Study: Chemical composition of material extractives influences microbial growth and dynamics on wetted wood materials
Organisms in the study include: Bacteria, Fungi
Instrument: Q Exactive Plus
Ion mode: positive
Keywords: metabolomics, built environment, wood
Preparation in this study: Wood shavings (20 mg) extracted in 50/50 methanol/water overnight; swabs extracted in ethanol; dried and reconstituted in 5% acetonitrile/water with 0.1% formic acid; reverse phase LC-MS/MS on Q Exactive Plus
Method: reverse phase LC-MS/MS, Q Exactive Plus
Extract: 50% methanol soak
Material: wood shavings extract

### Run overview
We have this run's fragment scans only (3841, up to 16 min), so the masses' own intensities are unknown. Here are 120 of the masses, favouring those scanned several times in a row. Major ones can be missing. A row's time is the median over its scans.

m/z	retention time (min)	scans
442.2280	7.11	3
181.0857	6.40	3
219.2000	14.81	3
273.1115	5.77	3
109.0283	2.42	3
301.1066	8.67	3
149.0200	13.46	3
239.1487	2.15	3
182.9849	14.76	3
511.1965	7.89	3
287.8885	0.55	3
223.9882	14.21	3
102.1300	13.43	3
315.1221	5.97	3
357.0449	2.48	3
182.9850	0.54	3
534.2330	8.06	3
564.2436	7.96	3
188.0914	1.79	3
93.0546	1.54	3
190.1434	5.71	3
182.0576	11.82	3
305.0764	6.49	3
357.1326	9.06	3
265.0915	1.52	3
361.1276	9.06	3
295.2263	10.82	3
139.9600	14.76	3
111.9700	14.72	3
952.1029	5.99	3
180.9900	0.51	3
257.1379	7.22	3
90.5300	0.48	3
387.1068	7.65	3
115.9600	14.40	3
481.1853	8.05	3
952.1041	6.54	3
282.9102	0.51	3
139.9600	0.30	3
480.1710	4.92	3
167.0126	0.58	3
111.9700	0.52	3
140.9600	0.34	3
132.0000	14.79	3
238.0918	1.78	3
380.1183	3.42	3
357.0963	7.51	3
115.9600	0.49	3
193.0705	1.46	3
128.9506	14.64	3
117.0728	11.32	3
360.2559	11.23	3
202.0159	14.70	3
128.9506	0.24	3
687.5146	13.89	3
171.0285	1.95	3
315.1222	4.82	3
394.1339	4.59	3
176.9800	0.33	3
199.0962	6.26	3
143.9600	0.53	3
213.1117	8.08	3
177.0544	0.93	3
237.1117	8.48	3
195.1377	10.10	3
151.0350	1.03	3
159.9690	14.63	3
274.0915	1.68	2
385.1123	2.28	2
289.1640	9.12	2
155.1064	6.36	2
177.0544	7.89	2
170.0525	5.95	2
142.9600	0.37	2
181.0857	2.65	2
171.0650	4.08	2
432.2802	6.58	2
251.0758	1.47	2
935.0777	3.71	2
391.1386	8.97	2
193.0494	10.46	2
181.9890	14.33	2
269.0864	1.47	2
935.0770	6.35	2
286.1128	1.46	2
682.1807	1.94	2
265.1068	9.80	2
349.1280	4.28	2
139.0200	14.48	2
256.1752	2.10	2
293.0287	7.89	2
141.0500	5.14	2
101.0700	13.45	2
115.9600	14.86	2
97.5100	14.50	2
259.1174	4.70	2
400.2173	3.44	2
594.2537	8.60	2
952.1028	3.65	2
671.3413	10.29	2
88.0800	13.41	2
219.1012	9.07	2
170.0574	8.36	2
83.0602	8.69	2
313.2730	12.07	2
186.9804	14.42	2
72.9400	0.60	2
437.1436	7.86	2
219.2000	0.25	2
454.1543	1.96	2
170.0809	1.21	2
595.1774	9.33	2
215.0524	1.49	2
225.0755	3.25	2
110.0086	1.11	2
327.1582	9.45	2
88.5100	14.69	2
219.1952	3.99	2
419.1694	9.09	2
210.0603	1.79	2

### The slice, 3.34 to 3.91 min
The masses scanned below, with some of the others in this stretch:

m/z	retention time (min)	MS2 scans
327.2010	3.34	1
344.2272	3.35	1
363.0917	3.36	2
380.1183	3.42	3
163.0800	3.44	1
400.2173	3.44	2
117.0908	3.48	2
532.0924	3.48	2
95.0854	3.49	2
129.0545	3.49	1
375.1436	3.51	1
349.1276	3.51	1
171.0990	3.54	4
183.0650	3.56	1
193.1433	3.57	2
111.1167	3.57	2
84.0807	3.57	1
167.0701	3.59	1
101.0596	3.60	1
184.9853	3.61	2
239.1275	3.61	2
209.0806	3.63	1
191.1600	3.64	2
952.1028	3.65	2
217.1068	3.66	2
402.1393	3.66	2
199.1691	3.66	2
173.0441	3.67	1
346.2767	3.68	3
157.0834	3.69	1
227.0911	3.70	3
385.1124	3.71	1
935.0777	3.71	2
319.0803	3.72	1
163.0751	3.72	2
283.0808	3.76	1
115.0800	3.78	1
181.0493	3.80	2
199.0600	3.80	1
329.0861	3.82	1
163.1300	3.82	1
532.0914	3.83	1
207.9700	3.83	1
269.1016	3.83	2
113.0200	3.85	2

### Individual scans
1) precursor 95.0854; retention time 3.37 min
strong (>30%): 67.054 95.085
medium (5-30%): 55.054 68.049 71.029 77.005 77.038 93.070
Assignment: The ion is C7H11+. (p = 1.00).
Fragment ions: 95.085: C7H11+ precursor; 67.054: C5H7+ loss of C2H4; 55.054: C4H7+ loss of C3H4

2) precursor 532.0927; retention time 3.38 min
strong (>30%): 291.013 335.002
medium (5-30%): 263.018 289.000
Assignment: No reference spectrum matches. Formula candidates: C20H22NO16+ 0.81. If C20H22NO16+: assigned ions: 291.013 C13H7O8+, 263.018 C12H7O7+.

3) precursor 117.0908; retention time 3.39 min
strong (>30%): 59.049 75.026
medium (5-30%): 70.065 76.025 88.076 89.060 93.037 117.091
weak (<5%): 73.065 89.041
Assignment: The ion is C6H13O2+. This scan alone may not settle the call. Some main peaks are unassigned, so the spectrum may be mixed.

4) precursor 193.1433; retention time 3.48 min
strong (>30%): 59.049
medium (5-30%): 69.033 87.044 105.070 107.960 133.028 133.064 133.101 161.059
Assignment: C9H21O4+; most likely C9H20O4 as [M+H]+. No structure assigned. (p = 0.93). Likely class: Organooxygen compounds.
Fragment ions: 105.070: C8H9+; 87.044: C4H7O2+; 69.033: C4H5O+; 59.049: C3H7O+
Structure candidates for C9H20O4 [M+H]+, most likely first: 2-[2-(2-hydroxypropoxy)propoxy]propan-1-ol, CC(O)COC(C)COC(C)CO (0.26); 3-[3-(3-hydroxypropoxy)propoxy]propan-1-ol, OCCCOCCCOCCCO (0.03); none of these (0.71)

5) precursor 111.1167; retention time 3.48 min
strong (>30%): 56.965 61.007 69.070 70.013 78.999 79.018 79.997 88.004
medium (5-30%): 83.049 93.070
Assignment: Tentative composition C8H15+. May be an in-source fragment. Some main peaks are unassigned, so the spectrum may be mixed.

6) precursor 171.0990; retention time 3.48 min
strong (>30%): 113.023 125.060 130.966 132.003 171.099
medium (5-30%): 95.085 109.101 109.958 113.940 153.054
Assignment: Tentative composition C7H16NaO3+. Some main peaks are unassigned, so the spectrum may be mixed.

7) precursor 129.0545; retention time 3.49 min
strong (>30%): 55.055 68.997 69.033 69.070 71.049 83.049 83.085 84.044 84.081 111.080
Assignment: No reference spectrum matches. Formula: undetermined. Precursor loses CH2O2 to 83.049, C2H4O2 to 69.033, C2H2O3 to 55.055. Small ions: 84.044 C4H6NO+, 69.070 C5H9+, 69.033 C4H5O+, 55.055 C4H7+. Possible markers: 84.044 (glutamate or glutamine fragment).

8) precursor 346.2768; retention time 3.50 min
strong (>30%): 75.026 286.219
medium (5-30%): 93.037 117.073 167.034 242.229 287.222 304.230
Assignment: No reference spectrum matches. Formula candidates: C19H40NO2S+ 0.17. Precursor loses C3H6 to 304.230.

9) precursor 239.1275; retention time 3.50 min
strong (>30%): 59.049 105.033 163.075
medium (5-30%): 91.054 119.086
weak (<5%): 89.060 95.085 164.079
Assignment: C13H19O4+; most likely C13H18O4 as [M+H]+. No structure assigned. (p = 0.99).
Fragment ions: 163.075: C10H11O2+ loss of C3H8O2; 119.086: C9H11+; 105.033: C7H5O+; 95.085: C7H11+; 91.054: C7H7+; 89.060: C4H9O2+; 59.049: C3H7O+
Structure candidates for C13H18O4 [M+H]+, most likely first: 2-[2-(2-methoxyethoxy)ethoxy]-1-phenylethanone, COCCOCCOCC(=O)c1ccccc1 (0.14); 1-(2-hydroxypropoxy)propan-2-yl benzoate, CC(O)COCC(C)OC(=O)c1ccccc1 (0.09); none of these (0.77)

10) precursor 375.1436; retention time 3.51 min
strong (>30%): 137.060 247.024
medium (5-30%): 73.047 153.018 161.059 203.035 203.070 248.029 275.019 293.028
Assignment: C20H23O7+; most likely C20H22O7 as [M+H]+. No structure assigned. (p = 0.93).
Fragment ions: 275.019: C13H7O7+; 247.024: C12H7O6+; 203.070: C12H11O3+; 203.035: C11H7O4+; 161.059: C10H9O2+; 153.018: C7H5O4+; 137.060: C8H9O2+

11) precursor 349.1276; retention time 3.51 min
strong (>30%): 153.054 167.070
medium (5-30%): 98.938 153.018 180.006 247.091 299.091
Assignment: The ion is C18H21O7+. (p = 0.98).
Fragment ions: 299.091: C17H15O5+; 167.070: C9H11O3+; 153.054: C8H9O3+; 153.018: C7H5O4+

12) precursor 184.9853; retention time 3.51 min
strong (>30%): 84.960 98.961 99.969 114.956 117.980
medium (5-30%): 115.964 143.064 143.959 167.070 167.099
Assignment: Likely inorganic or metal-containing ion. (p = 0.80)

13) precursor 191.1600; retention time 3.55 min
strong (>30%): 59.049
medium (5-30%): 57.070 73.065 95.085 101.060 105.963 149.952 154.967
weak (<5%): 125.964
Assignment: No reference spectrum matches. Formula: undetermined.

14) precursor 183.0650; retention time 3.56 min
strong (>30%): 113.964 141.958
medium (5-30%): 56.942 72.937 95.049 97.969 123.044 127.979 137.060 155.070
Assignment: C9H11O4+; most likely C9H10O4 as [M+H]+. No structure assigned. Some main peaks are unassigned, so the spectrum may be mixed.

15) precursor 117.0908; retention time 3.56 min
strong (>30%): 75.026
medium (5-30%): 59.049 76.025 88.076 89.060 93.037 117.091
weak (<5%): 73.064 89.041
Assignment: The ion is C6H13O2+. This scan alone may not settle the call. Some main peaks are unassigned, so the spectrum may be mixed.

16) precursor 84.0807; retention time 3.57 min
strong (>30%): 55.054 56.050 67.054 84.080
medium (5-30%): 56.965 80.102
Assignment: C5H10N+; most likely C5H9N as [M+H]+. No structure assigned. (p = 0.79).
Fragment ions: 84.080: C5H10N+ precursor; 67.054: C5H7+ loss of NH3; 56.050: C3H6N+ loss of C2H4; 55.054: C4H7+ loss of CH3N
Structure candidates for C5H9N [M+H]+, most likely first: 1,4-dimethyl-2-azabicyclo[1.1.0]butane, CC1C2NC12C (0.28); 1,2,3,6-Tetrahydropyridine, C1=CCNCC1 (0.16); Tetrahydropyridine, C1=CNCCC1 (0.09); 1-azaspiro[2.3]hexane, C1CC2(C1)CN2 (0.08); none of these (0.39)

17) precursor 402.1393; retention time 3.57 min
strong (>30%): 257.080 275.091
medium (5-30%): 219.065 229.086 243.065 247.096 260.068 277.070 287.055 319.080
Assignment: C17H24NO10+; most likely C17H20O10 as [M+NH4]+. No structure assigned. (p = 0.96).
Fragment ions: 319.080: C16H15O7+; 287.055: C15H11O6+; 277.070: C14H13O6+; 275.091: C15H15O5+; 260.068: C14H12O5+•; 257.080: C15H13O4+; 247.096: C14H15O4+; 243.065: C14H11O4+; 229.086: C14H13O3+; 219.065: C12H11O4+

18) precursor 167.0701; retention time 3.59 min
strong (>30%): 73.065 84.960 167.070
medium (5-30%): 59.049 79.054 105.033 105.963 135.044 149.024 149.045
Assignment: C9H11O3+; most likely C9H10O3 as [M+H]+. No structure assigned. Some main peaks are unassigned, so the spectrum may be mixed.

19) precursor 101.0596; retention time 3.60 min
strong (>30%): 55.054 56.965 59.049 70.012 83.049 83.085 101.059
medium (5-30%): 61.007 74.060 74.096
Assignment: The ion is C5H9O2+. May be an in-source fragment. (p = 1.00).
Fragment ions: 101.059: C5H9O2+ precursor; 83.049: C5H7O+ loss of H2O; 59.049: C3H7O+ loss of C2H2O; 55.054: C4H7+ loss of CH2O2

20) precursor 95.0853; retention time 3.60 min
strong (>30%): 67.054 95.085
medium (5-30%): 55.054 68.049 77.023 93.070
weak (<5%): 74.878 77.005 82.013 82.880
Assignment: The ion is C7H11+. This scan alone may not settle the call. (p = 0.98).
Fragment ions: 95.085: C7H11+ precursor; 67.054: C5H7+ loss of C2H4; 55.054: C4H7+ loss of C3H4

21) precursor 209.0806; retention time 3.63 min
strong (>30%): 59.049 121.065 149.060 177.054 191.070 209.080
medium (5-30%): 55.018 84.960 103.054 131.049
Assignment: The ion is C11H13O4+. (p = 1.00).
Fragment ions: 209.080: C11H13O4+ precursor; 191.070: C11H11O3+ loss of H2O; 177.054: C10H9O3+ loss of CH4O; 149.060: C9H9O2+ loss of C2H4O2; 131.049: C9H7O+ loss of C2H6O3; 121.065: C8H9O+ loss of C3H4O3; 103.054: C8H7+; 59.049: C3H7O+; 55.018: C3H3O+

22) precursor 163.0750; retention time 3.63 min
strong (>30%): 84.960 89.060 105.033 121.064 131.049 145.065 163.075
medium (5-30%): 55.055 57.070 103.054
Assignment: The ion is C10H11O2+. (p = 1.00).
Fragment ions: 163.075: C10H11O2+ precursor; 145.065: C10H9O+ loss of H2O; 131.049: C9H7O+ loss of CH4O; 121.064: C8H9O+ loss of C2H2O; 105.033: C7H5O+ loss of C3H6O; 103.054: C8H7+ loss of C2H4O2; 55.055: C4H7+

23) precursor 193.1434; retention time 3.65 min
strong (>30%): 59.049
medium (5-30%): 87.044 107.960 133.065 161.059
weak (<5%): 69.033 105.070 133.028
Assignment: C9H21O4+; most likely C9H20O4 as [M+H]+. No structure assigned. (p = 0.95). Likely class: Organooxygen compounds.
Fragment ions: 105.070: C8H9+; 87.044: C4H7O2+; 69.033: C4H5O+; 59.049: C3H7O+
Structure candidates for C9H20O4 [M+H]+, most likely first: 2-[2-(2-hydroxypropoxy)propoxy]propan-1-ol, CC(O)COC(C)COC(C)CO (0.26); 3-[3-(3-hydroxypropoxy)propoxy]propan-1-ol, OCCCOCCCOCCCO (0.03); none of these (0.71)

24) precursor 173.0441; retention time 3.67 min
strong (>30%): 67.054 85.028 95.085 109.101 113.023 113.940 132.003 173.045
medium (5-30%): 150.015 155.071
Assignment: Tentative composition C7H9O5+. The call may need more than this one scan.

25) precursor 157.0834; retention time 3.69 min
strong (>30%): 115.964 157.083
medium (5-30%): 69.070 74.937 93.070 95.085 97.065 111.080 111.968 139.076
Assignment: Tentative composition C6H14NaO3+. Another ion of the same compound would help confirm this.

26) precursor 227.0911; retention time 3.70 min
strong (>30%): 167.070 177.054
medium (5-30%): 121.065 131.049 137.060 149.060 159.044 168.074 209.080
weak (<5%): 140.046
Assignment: C11H15O5+; most likely C11H14O5 as [M+H]+. No structure assigned. (p = 0.98).
Fragment ions: 209.080: C11H13O4+ loss of H2O; 177.054: C10H9O3+; 167.070: C9H11O3+ loss of C2H4O2; 159.044: C10H7O2+; 149.060: C9H9O2+ loss of C2H6O3; 137.060: C8H9O2+ loss of C3H6O3; 131.049: C9H7O+; 121.065: C8H9O+

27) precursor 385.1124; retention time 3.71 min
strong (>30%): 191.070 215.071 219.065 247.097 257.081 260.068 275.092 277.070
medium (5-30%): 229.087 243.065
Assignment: Elutes with scan 17, and together they fit one molecule, C17H20O10, as [M+NH4]+ there and [M+H]+ here. That would make the ion C17H21O10+.
Fragment ions: 277.070: C14H13O6+; 275.092: C15H15O5+; 260.068: C14H12O5+•; 257.081: C15H13O4+; 247.097: C14H15O4+; 243.065: C14H11O4+; 219.065: C12H11O4+; 215.071: C13H11O3+; 191.070: C11H11O3+

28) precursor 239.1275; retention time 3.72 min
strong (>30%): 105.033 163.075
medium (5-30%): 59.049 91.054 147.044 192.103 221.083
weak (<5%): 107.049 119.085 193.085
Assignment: C13H19O4+; most likely C13H18O4 as [M+H]+. No structure assigned. (p = 0.96).
Fragment ions: 193.085: C11H13O3+ loss of C2H6O; 163.075: C10H11O2+ loss of C3H8O2; 119.085: C9H11+; 107.049: C7H7O+; 105.033: C7H5O+; 91.054: C7H7+; 59.049: C3H7O+
Structure candidates for C13H18O4 [M+H]+, most likely first: 2-[2-(2-methoxyethoxy)ethoxy]-1-phenylethanone, COCCOCCOCC(=O)c1ccccc1 (0.14); 1-(2-hydroxypropoxy)propan-2-yl benzoate, CC(O)COCC(C)OC(=O)c1ccccc1 (0.09); none of these (0.77)

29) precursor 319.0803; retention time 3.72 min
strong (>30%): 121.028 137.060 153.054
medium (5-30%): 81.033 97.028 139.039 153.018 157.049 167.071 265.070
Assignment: Tentative composition C16H15O7+. (p = 0.87).
Fragment ions: 265.070: C13H13O6+ loss of C3H2O; 167.071: C9H11O3+; 157.049: C7H9O4+; 153.054: C8H9O3+; 153.018: C7H5O4+; 139.039: C7H7O3+; 137.060: C8H9O2+; 121.028: C7H5O2+; 97.028: C5H5O2+; 81.033: C5H5O+

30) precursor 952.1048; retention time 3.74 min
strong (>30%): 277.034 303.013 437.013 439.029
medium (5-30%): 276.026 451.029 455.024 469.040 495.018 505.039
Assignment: C41H30NO26+; most likely C41H26O26 as [M+NH4]+. No structure assigned. (p = 0.93). Likely class: Tannins.
Fragment ions: 505.039: C25H13O12+; 469.040: C22H13O12+; 455.024: C21H11O12+; 439.029: C21H11O11+; 277.034: C13H9O7+; 276.026: C13H8O7+•
Structure candidates for C41H26O26 [M+NH4]+, most likely first: Castalagin, O=C1OCC2OC(=O)c3cc(O)c(O)c(O)c3-c3c(O)c(O)c(O)c4c3C(=O)OC(C2OC(=O)c2cc(O)c(O)c(O)c2-c2c1cc(O)c(O)c2O)C1OC(=O)c2c-4c(O)c(O)c(O)c2C1O (0.18); O=C1OC2C(COC(=O)c3cc(O)c(O)c(O)c3-c3cc1c(O)c(O)c3O)OC(=O)c1cc(O)c(O)c(O)c1-c1c(O)c(O)c(O)c3c1C(=O)OC2C1OC(=O)c2c-3c(O)c(O)c(O)c2C1O (0.04); O=C1OCC2OC(=O)c3cc(O)c(O)c(O)c3-c3c(O)c(O)c(O)c4c3C(=O)OC(C2OC(=O)c2cc(O)c(O)c(O)c2-c2cc1c(O)c(O)c2O)C1OC(=O)c2c-4c(O)c(O)c(O)c2C1O (0.03); none of these (0.75)

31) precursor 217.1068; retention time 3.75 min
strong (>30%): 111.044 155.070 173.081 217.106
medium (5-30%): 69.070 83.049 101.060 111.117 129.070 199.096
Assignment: The ion is C10H17O5+. (p = 0.99).
Fragment ions: 217.106: C10H17O5+ precursor; 199.096: C10H15O4+ loss of H2O; 173.081: C8H13O4+ loss of C2H4O; 155.070: C8H11O3+ loss of C2H6O2; 111.117: C8H15+; 111.044: C6H7O2+; 101.060: C5H9O2+; 83.049: C5H7O+; 69.070: C5H9+

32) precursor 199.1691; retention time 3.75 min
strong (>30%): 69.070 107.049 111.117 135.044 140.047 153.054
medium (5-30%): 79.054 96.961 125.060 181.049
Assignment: C12H23O2+; most likely C12H22O2 as [M+H]+. No structure assigned.

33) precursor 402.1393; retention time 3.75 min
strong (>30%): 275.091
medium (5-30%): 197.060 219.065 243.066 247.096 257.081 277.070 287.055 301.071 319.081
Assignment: C17H24NO10+; most likely C17H20O10 as [M+NH4]+. No structure assigned. (p = 0.96).
Fragment ions: 319.081: C16H15O7+; 301.071: C16H13O6+; 287.055: C15H11O6+; 277.070: C14H13O6+; 275.091: C15H15O5+; 257.081: C15H13O4+; 247.096: C14H15O4+; 243.066: C14H11O4+; 219.065: C12H11O4+; 197.060: C13H9O2+

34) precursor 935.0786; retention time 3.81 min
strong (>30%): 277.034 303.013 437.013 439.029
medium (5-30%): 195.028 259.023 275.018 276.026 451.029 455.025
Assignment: Appears at about the same time as scan 30, and the two masses fit one molecule, C41H26O26, as [M+NH4]+ there and [M+H]+ here. Tentatively Castalagin, O=C1OCC2OC(=O)c3cc(O)c(O)c(O)c3-c3c(O)c(O)c(O)c4c3C(=O)OC(C2OC(=O)c2cc(O)c(O)c(O)c2-c2c1cc(O)c(O)c2O)C1OC(=O)c2c-4c(O)c(O)c(O)c2C1O or a related isomer (C41H26O26, [M+H]+). (p = 0.52). Likely class: Tannins.
Fragment ions: 455.025: C21H11O12+; 439.029: C21H11O11+; 277.034: C13H9O7+; 276.026: C13H8O7+•; 275.018: C13H7O7+; 259.023: C13H7O6+; 195.028: C9H7O5+
Structure candidates for C41H26O26 [M+H]+, most likely first: Castalagin, O=C1OCC2OC(=O)c3cc(O)c(O)c(O)c3-c3c(O)c(O)c(O)c4c3C(=O)OC(C2OC(=O)c2cc(O)c(O)c(O)c2-c2c1cc(O)c(O)c2O)C1OC(=O)c2c-4c(O)c(O)c(O)c2C1O (0.28); O=C1OCC2OC(=O)c3cc(O)c(O)c(O)c3-c3c(O)c(O)c(O)c4c3C(=O)OC(C2OC(=O)c2cc(O)c(O)c(O)c2-c2cc1c(O)c(O)c2O)C1OC(=O)c2c-4c(O)c(O)c(O)c2C1O (0.06); O=C1OC2C(COC(=O)c3cc(O)c(O)c(O)c3-c3cc1c(O)c(O)c3O)OC(=O)c1cc(O)c(O)c(O)c1-c1c(O)c(O)c(O)c3c1C(=O)OC2C1OC(=O)c2c-3c(O)c(O)c(O)c2C1O (0.04); none of these (0.62)

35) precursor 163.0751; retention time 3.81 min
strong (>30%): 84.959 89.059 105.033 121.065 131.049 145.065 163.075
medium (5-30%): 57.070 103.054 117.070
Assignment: The ion is C10H11O2+. (p = 1.00).
Fragment ions: 163.075: C10H11O2+ precursor; 145.065: C10H9O+ loss of H2O; 131.049: C9H7O+ loss of CH4O; 121.065: C8H9O+ loss of C2H2O; 117.070: C9H9+ loss of CH2O2; 105.033: C7H5O+ loss of C3H6O; 103.054: C8H7+ loss of C2H4O2

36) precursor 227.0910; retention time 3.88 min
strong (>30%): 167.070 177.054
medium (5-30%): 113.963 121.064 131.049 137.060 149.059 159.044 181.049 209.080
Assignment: C11H15O5+; most likely C11H14O5 as [M+H]+. No structure assigned. (p = 0.96).
Fragment ions: 209.080: C11H13O4+ loss of H2O; 181.049: C9H9O4+ loss of C2H6O; 177.054: C10H9O3+; 167.070: C9H11O3+ loss of C2H4O2; 159.044: C10H7O2+; 149.059: C9H9O2+ loss of C2H6O3; 137.060: C8H9O2+ loss of C3H6O3; 131.049: C9H7O+; 121.064: C8H9O+

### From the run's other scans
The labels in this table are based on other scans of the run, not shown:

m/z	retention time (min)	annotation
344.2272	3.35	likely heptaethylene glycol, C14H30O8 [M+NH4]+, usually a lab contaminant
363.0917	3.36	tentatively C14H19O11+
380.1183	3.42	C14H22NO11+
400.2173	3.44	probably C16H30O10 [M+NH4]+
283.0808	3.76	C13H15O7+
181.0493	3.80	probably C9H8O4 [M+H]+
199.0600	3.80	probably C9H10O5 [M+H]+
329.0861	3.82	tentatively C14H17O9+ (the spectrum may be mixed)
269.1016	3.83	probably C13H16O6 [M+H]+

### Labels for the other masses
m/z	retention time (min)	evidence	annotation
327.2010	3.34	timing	probably [M+H]+ of the molecule that gives 344.2272 (likely heptaethylene glycol), usually a lab contaminant
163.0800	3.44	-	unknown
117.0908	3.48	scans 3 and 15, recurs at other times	probably C6H13O2+ (the spectrum may be mixed) (perhaps background, or a peak's tail)
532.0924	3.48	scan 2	unknown
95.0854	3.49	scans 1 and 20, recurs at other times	C7H11+ (perhaps background, or a peak's tail)
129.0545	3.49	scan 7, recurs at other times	unknown (perhaps background, or a peak's tail)
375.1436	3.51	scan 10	probably C20H22O7 [M+H]+
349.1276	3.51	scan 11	C18H21O7+
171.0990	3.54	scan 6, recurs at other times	tentatively C7H16NaO3+ (the spectrum may be mixed) (perhaps background, or a peak's tail)
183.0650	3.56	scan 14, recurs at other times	probably C9H10O4 [M+H]+ (the spectrum may be mixed) (perhaps background, or a peak's tail)
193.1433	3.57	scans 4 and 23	probably C9H20O4 [M+H]+
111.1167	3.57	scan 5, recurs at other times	tentatively C8H15+ (the spectrum may be mixed) (perhaps background, or a peak's tail)
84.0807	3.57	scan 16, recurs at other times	probably C5H9N [M+H]+ (perhaps background, or a peak's tail)
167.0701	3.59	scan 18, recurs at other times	probably C9H10O3 [M+H]+ (the spectrum may be mixed) (perhaps background, or a peak's tail)
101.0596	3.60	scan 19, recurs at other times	C5H9O2+ (perhaps background, or a peak's tail)
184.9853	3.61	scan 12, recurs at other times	probably an inorganic or metal-containing ion (perhaps background, or a peak's tail)
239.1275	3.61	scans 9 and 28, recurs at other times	probably C13H18O4 [M+H]+ (perhaps background, or a peak's tail)
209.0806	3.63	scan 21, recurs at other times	C11H13O4+ (perhaps background, or a peak's tail)
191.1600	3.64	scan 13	unknown
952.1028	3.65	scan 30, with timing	probably [M+NH4]+ of the molecule that gives 935.0777 (tentatively Castalagin or an isomer)
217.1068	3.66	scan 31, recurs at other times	C10H17O5+ (perhaps background, or a peak's tail)
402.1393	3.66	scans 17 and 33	probably C17H20O10 [M+NH4]+
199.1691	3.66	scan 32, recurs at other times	probably C12H22O2 [M+H]+ (perhaps background, or a peak's tail)
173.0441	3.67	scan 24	tentatively C7H9O5+
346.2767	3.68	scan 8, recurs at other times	unknown (perhaps background, or a peak's tail)
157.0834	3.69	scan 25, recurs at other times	tentatively C6H14NaO3+ (perhaps background, or a peak's tail)
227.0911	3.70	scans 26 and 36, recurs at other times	probably C11H14O5 [M+H]+ (perhaps background, or a peak's tail)
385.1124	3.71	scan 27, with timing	probably [M+H]+ of the molecule that gives 402.1393 (C17H20O10)
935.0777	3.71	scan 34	tentatively Castalagin or an isomer, C41H26O26 [M+H]+
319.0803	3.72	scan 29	tentatively C16H15O7+
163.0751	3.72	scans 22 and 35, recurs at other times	C10H11O2+ (perhaps background, or a peak's tail)
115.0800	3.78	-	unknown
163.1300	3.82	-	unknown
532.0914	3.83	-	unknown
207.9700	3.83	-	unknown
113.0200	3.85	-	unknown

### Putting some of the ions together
- At 3.35 min, 2 masses probably come from one molecule, likely heptaethylene glycol (C14H30O8), usually a lab contaminant: 344.2272 [M+NH4]+ and 327.2010 [M+H]+.
- At 3.66 min, 2 masses probably come from one molecule, C17H20O10: 402.1393 [M+NH4]+ and 385.1124 [M+H]+.
- At 3.71 min, 2 masses probably come from one molecule, tentatively Castalagin or an isomer (C41H26O26): 935.0777 [M+H]+ and 952.1028 [M+NH4]+.